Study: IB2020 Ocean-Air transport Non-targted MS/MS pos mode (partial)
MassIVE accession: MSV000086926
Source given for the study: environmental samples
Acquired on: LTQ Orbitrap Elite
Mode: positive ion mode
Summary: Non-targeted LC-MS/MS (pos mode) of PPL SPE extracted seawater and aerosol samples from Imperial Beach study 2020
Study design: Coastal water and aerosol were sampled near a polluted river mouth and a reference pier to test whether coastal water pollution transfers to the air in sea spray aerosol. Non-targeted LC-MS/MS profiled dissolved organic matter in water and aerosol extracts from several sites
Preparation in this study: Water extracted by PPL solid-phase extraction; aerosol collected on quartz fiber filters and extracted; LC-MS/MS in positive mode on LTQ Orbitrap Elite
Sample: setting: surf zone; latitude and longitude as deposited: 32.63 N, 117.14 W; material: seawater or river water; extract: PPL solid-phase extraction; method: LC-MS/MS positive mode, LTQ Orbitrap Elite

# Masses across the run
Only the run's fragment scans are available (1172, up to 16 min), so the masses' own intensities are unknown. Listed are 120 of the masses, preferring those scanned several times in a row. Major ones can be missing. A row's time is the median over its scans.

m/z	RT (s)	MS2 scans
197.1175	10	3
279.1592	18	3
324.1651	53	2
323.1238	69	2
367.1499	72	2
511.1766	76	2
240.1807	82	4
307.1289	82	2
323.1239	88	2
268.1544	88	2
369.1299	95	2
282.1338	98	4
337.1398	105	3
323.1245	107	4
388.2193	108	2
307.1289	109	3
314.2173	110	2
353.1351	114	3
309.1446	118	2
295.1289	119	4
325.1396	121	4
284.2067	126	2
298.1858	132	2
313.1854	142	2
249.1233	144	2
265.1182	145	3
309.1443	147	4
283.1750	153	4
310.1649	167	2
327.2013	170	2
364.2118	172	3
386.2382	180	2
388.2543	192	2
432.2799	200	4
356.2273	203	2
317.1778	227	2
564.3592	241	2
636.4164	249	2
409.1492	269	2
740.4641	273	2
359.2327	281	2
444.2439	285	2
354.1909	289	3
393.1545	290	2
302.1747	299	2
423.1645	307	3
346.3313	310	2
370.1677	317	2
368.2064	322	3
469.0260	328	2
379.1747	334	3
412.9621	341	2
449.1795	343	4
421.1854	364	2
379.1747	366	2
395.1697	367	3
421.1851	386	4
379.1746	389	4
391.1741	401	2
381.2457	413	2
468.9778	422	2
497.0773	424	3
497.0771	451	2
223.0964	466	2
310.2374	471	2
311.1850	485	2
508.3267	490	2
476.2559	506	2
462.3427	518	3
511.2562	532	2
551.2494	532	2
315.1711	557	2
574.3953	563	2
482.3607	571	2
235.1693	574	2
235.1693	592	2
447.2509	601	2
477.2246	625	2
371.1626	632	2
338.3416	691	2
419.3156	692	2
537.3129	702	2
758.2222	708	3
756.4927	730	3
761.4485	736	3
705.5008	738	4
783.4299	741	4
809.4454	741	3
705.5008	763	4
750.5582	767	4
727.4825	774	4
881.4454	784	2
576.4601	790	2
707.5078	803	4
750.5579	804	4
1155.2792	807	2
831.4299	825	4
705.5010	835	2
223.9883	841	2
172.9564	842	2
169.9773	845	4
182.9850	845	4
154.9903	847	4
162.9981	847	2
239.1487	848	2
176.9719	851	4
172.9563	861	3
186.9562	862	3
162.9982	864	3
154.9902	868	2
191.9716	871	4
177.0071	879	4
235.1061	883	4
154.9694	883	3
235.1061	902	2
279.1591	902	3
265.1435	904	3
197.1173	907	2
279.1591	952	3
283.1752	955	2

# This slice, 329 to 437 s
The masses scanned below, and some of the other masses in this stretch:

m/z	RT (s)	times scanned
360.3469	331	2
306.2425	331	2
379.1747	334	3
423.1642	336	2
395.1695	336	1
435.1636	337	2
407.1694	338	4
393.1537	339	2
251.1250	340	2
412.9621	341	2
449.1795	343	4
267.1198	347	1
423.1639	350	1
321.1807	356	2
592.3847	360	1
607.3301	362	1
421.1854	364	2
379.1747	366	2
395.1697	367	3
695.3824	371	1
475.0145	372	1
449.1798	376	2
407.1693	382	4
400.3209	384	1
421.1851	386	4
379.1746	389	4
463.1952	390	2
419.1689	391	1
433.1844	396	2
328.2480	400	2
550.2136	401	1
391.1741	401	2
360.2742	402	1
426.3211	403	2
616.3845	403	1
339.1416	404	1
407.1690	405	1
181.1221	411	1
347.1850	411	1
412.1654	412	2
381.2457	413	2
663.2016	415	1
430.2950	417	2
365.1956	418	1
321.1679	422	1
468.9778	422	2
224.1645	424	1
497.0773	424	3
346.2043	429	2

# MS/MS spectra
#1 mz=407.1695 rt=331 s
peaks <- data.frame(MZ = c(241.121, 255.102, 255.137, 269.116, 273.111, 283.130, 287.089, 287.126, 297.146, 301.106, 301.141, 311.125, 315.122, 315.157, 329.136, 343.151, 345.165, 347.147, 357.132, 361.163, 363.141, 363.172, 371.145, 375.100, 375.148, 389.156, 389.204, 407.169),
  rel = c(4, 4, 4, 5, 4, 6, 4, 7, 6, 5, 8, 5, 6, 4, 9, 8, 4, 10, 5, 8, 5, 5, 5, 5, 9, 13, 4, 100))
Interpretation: Ion C21H27O8+, likely [M+H]+ of C21H26O8; structure open. Confidence 0.87.
Peak formulas, by exact mass:
  241.121 = C16H17O2+
  255.137 = C17H19O2+
  269.116 = C17H17O3+
  273.111 = C16H17O4+
  287.089 = C16H15O5+
  287.126 = C17H19O4+
  297.146 = C19H21O3+
  301.106 = C17H17O5+
  311.125 = C19H19O4+
  315.122 = C18H19O5+ (loss of C3H8O3)
  315.157 = C19H23O4+ (loss of C2H4O4)
  329.136 = C19H21O5+ (loss of C2H6O3)
  343.151 = C20H23O5+ (loss of CH2O2 + H2O)
  347.147 = C19H23O6+ (loss of C2H4O2)
  357.132 = C20H21O6+
  361.163 = C20H25O6+ (loss of CH2O2)
  407.169 = C21H27O8+ (precursor)

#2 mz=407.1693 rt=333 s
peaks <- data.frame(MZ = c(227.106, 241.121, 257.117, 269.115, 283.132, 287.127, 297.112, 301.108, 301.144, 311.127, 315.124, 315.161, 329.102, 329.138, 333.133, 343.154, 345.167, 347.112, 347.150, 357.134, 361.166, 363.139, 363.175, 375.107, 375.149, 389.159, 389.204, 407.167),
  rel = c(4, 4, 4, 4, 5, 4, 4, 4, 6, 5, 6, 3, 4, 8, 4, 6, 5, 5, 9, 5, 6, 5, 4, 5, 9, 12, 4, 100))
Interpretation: Ion C21H27O8+, likely [M+H]+ of C21H26O8; structure open.

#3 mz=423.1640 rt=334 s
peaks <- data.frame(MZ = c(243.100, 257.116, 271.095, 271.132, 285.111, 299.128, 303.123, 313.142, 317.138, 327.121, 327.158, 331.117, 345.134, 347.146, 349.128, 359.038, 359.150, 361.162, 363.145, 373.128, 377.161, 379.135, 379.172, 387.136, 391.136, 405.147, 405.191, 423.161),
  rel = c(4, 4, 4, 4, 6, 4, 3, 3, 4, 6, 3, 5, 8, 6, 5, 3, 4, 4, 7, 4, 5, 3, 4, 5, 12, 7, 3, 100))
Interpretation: Ion C21H27O9+, likely [M+H]+ of C21H26O9; structure open. Confidence 0.80.
Peak formulas, by exact mass:
  257.116 = C16H17O3+
  271.095 = C16H15O4+
  271.132 = C17H19O3+
  285.111 = C17H17O4+
  299.128 = C18H19O4+
  313.142 = C19H21O4+
  327.121 = C19H19O5+
  327.158 = C20H23O4+ (loss of CH4O5)
  331.117 = C18H19O6+ (loss of C3H8O3)
  347.146 = C19H23O6+ (loss of C2H4O3)
  361.162 = C20H25O6+ (loss of CH2O3)
  373.128 = C20H21O7+
  391.136 = C20H23O8+ (loss of CH4O)
  423.161 = C21H27O9+ (precursor)

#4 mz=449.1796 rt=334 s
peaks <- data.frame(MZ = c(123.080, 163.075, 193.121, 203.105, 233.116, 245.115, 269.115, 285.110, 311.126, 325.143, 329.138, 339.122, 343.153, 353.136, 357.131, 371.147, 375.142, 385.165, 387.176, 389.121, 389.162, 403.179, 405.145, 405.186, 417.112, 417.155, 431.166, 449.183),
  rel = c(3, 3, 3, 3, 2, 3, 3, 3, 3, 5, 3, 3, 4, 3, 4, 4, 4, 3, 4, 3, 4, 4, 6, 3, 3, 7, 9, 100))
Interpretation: Neutral losses: C6H12O6 to 269.115. Small ions: 123.080 C8H11O+. No confident formula. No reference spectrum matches.

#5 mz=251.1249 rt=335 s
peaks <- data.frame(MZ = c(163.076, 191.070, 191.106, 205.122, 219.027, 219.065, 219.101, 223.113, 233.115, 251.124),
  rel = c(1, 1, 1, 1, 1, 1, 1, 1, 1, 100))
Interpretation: Tentative composition C12H20NaO4+. This scan alone may not settle the call.

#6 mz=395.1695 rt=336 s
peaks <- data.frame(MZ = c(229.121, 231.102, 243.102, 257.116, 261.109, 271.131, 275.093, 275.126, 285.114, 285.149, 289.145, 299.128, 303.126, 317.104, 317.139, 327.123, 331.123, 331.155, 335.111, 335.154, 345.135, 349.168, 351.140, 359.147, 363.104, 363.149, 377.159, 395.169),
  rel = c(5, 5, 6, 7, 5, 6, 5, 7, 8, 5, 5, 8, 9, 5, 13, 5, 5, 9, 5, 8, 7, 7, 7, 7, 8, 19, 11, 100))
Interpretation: Ion C20H27O8+, likely [M+H]+ of C20H26O8; structure open.

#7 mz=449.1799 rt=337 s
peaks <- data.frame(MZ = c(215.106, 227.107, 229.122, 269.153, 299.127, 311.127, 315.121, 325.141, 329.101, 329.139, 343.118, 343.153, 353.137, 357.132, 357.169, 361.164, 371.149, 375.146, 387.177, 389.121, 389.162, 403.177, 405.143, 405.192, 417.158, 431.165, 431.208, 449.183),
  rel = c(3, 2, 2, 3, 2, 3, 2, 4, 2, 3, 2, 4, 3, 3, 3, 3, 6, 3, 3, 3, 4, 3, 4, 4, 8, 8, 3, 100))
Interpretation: No confident formula. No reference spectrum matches.

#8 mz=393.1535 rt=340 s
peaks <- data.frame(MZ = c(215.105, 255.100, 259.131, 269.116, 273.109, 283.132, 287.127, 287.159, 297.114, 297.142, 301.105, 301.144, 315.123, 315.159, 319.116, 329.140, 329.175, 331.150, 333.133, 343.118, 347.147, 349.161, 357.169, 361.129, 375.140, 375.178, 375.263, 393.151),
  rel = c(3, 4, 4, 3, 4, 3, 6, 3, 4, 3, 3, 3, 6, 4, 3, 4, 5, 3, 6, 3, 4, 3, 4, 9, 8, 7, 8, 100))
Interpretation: The ion is C20H25O8+.

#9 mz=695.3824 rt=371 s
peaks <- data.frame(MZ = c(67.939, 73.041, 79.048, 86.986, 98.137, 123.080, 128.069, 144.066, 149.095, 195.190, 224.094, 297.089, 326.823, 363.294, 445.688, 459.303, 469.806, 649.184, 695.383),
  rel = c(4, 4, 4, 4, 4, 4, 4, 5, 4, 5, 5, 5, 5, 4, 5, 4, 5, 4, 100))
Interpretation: The ion is C31H60NaO15+. Another ion of the same compound would help confirm this.

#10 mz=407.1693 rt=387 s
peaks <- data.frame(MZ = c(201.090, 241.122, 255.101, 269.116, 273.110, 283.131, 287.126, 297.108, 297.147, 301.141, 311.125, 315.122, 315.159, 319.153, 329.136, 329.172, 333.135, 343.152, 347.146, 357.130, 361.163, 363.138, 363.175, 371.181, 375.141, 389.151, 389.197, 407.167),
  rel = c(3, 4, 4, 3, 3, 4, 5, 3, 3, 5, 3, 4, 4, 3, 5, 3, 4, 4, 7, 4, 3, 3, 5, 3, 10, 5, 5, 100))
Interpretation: Tentative composition C21H27O8+. This scan alone may not settle the call. Confidence 0.88.
Peak formulas, by exact mass:
  201.090 = C13H13O2+
  255.101 = C16H15O3+
  269.116 = C17H17O3+
  273.110 = C16H17O4+
  283.131 = C18H19O3+
  287.126 = C17H19O4+
  297.147 = C19H21O3+
  311.125 = C19H19O4+
  315.122 = C18H19O5+ (loss of C3H8O3)
  319.153 = C18H23O5+ (loss of C3H4O3)
  329.136 = C19H21O5+ (loss of C2H6O3)
  329.172 = C20H25O4+ (loss of CH2O4)
  343.152 = C20H23O5+ (loss of CH2O2 + H2O)
  347.146 = C19H23O6+ (loss of C2H4O2)
  361.163 = C20H25O6+ (loss of CH2O2)
  375.141 = C20H23O7+ (loss of CH4O)
  407.167 = C21H27O8+ (precursor)

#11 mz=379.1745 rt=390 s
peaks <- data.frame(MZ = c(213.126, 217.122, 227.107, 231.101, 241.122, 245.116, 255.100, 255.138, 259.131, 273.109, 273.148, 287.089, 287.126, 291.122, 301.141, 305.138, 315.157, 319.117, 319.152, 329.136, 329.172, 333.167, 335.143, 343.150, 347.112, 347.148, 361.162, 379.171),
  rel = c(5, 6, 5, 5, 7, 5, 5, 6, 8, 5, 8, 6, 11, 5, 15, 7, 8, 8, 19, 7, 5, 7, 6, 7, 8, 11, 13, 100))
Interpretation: Neutral losses: H2O to 361.162, CH4O to 347.148, C2H4O2 to 319.152, CH2O2 + H2O to 315.157. No confident formula. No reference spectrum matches.

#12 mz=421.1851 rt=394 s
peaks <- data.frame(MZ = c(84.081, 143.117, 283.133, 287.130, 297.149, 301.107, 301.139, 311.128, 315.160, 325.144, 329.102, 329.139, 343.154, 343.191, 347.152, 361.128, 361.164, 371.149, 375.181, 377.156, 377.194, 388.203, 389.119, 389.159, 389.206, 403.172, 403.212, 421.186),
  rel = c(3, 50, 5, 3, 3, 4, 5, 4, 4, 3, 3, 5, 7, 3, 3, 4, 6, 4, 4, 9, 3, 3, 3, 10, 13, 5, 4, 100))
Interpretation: The ion is C22H29O8+. This scan alone may not settle the call.

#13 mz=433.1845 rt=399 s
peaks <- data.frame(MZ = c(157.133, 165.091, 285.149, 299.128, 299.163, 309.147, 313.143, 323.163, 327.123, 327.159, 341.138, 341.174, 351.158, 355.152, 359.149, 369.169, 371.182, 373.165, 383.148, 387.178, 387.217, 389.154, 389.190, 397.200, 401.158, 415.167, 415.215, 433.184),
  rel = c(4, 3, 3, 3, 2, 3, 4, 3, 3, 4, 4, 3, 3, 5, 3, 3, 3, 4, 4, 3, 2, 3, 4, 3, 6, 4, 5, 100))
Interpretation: Tentative composition C23H29O8+. Confidence 0.87.
Peak formulas, by exact mass:
  165.091 = C10H13O2+
  299.128 = C18H19O4+
  299.163 = C19H23O3+
  309.147 = C20H21O3+
  313.143 = C19H21O4+
  323.163 = C21H23O3+
  327.159 = C20H23O4+
  341.138 = C20H21O5+ (loss of C3H8O3)
  341.174 = C21H25O4+ (loss of C2H4O4)
  351.158 = C22H23O4+
  355.152 = C21H23O5+ (loss of C2H6O3)
  359.149 = C20H23O6+ (loss of C3H6O2)
  369.169 = C22H25O5+ (loss of CH2O2 + H2O)
  383.148 = C22H23O6+
  387.178 = C22H27O6+ (loss of CH2O2)
  401.158 = C22H25O7+ (loss of CH4O)
  433.184 = C23H29O8+ (precursor)
Candidates for C23H28O8 [M+H]+, with the chance of each:
  Salvinorin A, COC(=O)C1CC(OC(C)=O)C(=O)C2C1(C)CCC1C(=O)OC(c3ccoc3)CC12C 0.25
  C=C(C)C1CCC2=CC(CC(C)(O)C(OC(C)=O)c3cc(C(=O)OC)c(o3)C1)OC2=O 0.03
  other 0.72

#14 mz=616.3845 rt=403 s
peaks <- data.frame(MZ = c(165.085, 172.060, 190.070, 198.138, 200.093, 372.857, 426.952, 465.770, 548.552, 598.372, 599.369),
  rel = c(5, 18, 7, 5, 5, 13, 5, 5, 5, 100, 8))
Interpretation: Neutral losses: H2O to 598.372. Small ions: 172.060 C7H10NO4+. No confident formula. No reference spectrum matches.

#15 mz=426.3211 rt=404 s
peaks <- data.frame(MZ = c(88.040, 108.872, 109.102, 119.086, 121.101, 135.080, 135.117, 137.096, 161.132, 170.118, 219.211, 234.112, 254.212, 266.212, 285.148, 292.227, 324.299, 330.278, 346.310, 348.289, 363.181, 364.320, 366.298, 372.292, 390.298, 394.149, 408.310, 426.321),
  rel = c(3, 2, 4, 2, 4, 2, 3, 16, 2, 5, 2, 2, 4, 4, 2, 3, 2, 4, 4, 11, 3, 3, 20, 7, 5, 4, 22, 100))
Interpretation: Ion C24H44NO5+, likely [M+H]+ of C24H43NO5; structure open. Confidence 0.72.
Peak formulas, by exact mass:
  88.040 = C3H6NO2+
  109.102 = C8H13+
  119.086 = C9H11+
  121.101 = C9H13+
  135.080 = C9H11O+
  135.117 = C10H15+
  137.096 = C9H13O+
  161.132 = C12H17+
  170.118 = C9H16NO2+
  234.112 = C13H16NO3+
  292.227 = C18H30NO2+
  330.278 = C22H36NO+
  346.310 = C23H40NO+ (loss of CH4O4)
  348.289 = C22H38NO2+ (loss of C2H6O3)
  364.320 = C23H42NO2+ (loss of CH2O3)
  366.298 = C22H40NO3+ (loss of C2H4O2)
  390.298 = C24H40NO3+ (loss of 2 H2O)
  408.310 = C24H42NO4+ (loss of H2O)
  426.321 = C24H44NO5+ (precursor)

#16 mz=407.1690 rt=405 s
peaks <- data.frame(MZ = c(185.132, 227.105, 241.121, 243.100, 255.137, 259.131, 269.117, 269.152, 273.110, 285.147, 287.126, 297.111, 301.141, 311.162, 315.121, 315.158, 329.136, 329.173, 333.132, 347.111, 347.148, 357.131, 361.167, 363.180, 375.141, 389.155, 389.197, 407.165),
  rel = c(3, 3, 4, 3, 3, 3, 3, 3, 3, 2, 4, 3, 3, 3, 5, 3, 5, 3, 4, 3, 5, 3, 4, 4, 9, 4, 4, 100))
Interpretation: Neutral losses: CH4O to 375.141, C6H12O6 to 227.105. Formula candidates: C21H27O8+, score 0.86. The first would be C21H26O8 as [M+H]+. Assuming C21H27O8+: fragments: 375.141 C20H23O7+, 363.180 C20H27O6+, 357.131 C20H21O6+, 347.148 C19H23O6+, 347.111 C18H19O7+, 333.132 C18H21O6+, 329.173 C20H25O4+, 329.136 C19H21O5+, 315.158 C19H23O4+, 315.121 C18H19O5+, 311.162 C20H23O3+, 301.141 C18H21O4+, 297.111 C18H17O4+, 287.126 C17H19O4+, 285.147 C18H21O3+, 273.110 C16H17O4+, 269.152 C18H21O2+, 269.117 C17H17O3+, 259.131 C16H19O3+, 255.137 C17H19O2+, 243.100 C15H15O3+, 241.121 C16H17O2+, 227.105 C15H15O2+, 185.132 C14H17+. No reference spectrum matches.

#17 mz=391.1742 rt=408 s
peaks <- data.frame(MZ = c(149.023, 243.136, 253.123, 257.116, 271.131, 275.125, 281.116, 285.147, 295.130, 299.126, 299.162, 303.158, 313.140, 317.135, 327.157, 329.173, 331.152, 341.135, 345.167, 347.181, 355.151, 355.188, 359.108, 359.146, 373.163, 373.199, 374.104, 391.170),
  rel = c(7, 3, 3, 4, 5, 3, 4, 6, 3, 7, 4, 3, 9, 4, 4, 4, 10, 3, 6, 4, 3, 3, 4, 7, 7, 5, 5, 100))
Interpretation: Neutral losses: H2O to 373.163, CH4O to 359.146, CH2O2 to 345.167, C2H4O2 to 331.152. No confident formula. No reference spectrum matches.

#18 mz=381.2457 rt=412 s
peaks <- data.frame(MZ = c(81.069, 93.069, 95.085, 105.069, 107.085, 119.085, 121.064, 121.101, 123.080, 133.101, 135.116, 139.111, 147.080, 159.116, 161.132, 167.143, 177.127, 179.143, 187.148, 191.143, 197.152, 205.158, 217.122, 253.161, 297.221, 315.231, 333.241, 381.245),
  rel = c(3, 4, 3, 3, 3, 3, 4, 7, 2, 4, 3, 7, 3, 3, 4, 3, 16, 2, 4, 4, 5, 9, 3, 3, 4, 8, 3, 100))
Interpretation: Neutral losses: CH4S to 333.241. Formula candidates: C22H37O3S+, score 0.65. Assuming C22H37O3S+: assigned product ions: 333.241 C21H33O3+, 315.231 C21H31O2+, 297.221 C21H29O+, 253.161 C15H25OS+, 217.122 C14H17O2+, 205.158 C14H21O+, 197.152 C12H21O2+, 191.143 C13H19O+, 187.148 C14H19+, 179.143 C12H19O+, 177.127 C12H17O+, 167.143 C11H19O+, 161.132 C12H17+, 159.116 C12H15+, 147.080 C10H11O+, 139.111 C9H15O+, 135.116 C10H15+, 133.101 C10H13+, 123.080 C8H11O+, 121.101 C9H13+, 121.064 C8H9O+, 119.085 C9H11+, 107.085 C8H11+, 105.069 C8H9+, 95.085 C7H11+, 93.069 C7H9+, 81.069 C6H9+. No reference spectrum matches.

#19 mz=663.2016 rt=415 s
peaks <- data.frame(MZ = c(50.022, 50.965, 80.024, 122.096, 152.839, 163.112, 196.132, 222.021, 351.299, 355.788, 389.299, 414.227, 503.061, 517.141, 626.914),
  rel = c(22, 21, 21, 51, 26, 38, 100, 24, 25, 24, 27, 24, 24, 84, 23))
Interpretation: Neutral losses: C6H10O4 to 517.141. Small ions: 122.096 C8H12N+, 80.024 C3H2N3+. Formula candidates: C26H41N4O10P2S+, score 0.09. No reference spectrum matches.

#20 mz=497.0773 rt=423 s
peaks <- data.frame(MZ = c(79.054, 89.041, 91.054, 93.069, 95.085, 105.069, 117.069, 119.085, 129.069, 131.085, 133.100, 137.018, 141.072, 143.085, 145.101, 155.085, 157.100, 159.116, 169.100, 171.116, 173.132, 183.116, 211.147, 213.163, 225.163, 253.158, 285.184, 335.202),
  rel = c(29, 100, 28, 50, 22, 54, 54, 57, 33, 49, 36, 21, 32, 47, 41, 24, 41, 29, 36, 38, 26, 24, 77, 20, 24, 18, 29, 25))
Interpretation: Small ions: 173.132 C13H17+, 171.116 C13H15+, 169.100 C13H13+, 159.116 C12H15+, 157.100 C12H13+, 155.085 C12H11+, 145.101 C11H13+, 143.085 C11H11+, 133.100 C10H13+, 131.085 C10H11+, 129.069 C10H9+, 119.085 C9H11+, 117.069 C9H9+, 105.069 C8H9+, 95.085 C7H11+, 93.069 C7H9+, 91.054 C7H7+, 79.054 C6H7+. Often a marker: 91.054 (benzyl or tropylium); isomers are possible. Formula candidates: C18H25O12S2+, score 0.11. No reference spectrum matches.

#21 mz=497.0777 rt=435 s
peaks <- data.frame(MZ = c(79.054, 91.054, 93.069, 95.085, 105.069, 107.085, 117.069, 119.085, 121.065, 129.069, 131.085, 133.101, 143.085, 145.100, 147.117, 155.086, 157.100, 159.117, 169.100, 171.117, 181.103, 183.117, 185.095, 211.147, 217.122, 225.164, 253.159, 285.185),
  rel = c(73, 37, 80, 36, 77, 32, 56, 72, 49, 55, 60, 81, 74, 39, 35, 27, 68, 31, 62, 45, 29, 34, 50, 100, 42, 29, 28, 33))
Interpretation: Formula candidates: C17H21O17+, score 0.75. Assuming C17H21O17+: assigned ions: 185.095 C13H13O+, 157.100 C12H13+, 147.117 C11H15+, 145.100 C11H13+, 143.085 C11H11+, 133.101 C10H13+, 131.085 C10H11+, 129.069 C10H9+, 121.065 C8H9O+, 119.085 C9H11+, 117.069 C9H9+, 107.085 C8H11+, 105.069 C8H9+, 95.085 C7H11+, 93.069 C7H9+, 91.054 C7H7+, 79.054 C6H7+. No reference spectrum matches.

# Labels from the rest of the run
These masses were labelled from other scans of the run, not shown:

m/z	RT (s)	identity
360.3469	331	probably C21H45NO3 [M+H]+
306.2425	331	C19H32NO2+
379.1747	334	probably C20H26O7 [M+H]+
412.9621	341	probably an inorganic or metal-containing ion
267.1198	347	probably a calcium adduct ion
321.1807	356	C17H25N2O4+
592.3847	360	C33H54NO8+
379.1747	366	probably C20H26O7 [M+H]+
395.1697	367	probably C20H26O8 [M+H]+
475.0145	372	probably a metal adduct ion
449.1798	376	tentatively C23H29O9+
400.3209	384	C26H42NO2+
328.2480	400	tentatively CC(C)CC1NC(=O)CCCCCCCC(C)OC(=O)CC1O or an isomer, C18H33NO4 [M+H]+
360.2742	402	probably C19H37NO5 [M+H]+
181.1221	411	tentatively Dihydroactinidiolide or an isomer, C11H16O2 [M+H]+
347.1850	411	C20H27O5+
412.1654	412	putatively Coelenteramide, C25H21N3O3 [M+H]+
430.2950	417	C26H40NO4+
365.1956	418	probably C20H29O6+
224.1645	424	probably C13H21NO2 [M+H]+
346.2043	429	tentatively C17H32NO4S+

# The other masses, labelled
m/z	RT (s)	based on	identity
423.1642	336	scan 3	probably C21H26O9 [M+H]+
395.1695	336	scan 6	probably C20H26O8 [M+H]+
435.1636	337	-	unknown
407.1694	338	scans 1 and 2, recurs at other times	probably C21H26O8 [M+H]+ (perhaps background, or a peak's tail)
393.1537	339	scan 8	probably C20H25O8+
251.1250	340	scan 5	tentatively C12H20NaO4+
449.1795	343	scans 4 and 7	unknown
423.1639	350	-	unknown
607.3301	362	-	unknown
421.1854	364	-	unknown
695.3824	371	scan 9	probably C31H60NaO15+
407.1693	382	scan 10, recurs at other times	tentatively C21H27O8+ (perhaps background, or a peak's tail)
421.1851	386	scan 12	probably C22H29O8+
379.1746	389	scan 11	unknown
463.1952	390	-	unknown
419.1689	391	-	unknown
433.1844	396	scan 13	tentatively C23H29O8+
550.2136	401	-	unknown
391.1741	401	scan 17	unknown
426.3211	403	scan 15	probably C24H43NO5 [M+H]+
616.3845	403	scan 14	unknown
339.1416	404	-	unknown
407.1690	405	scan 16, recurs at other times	unknown (perhaps background, or a peak's tail)
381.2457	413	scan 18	unknown
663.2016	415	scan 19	unknown
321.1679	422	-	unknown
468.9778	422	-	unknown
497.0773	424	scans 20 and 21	unknown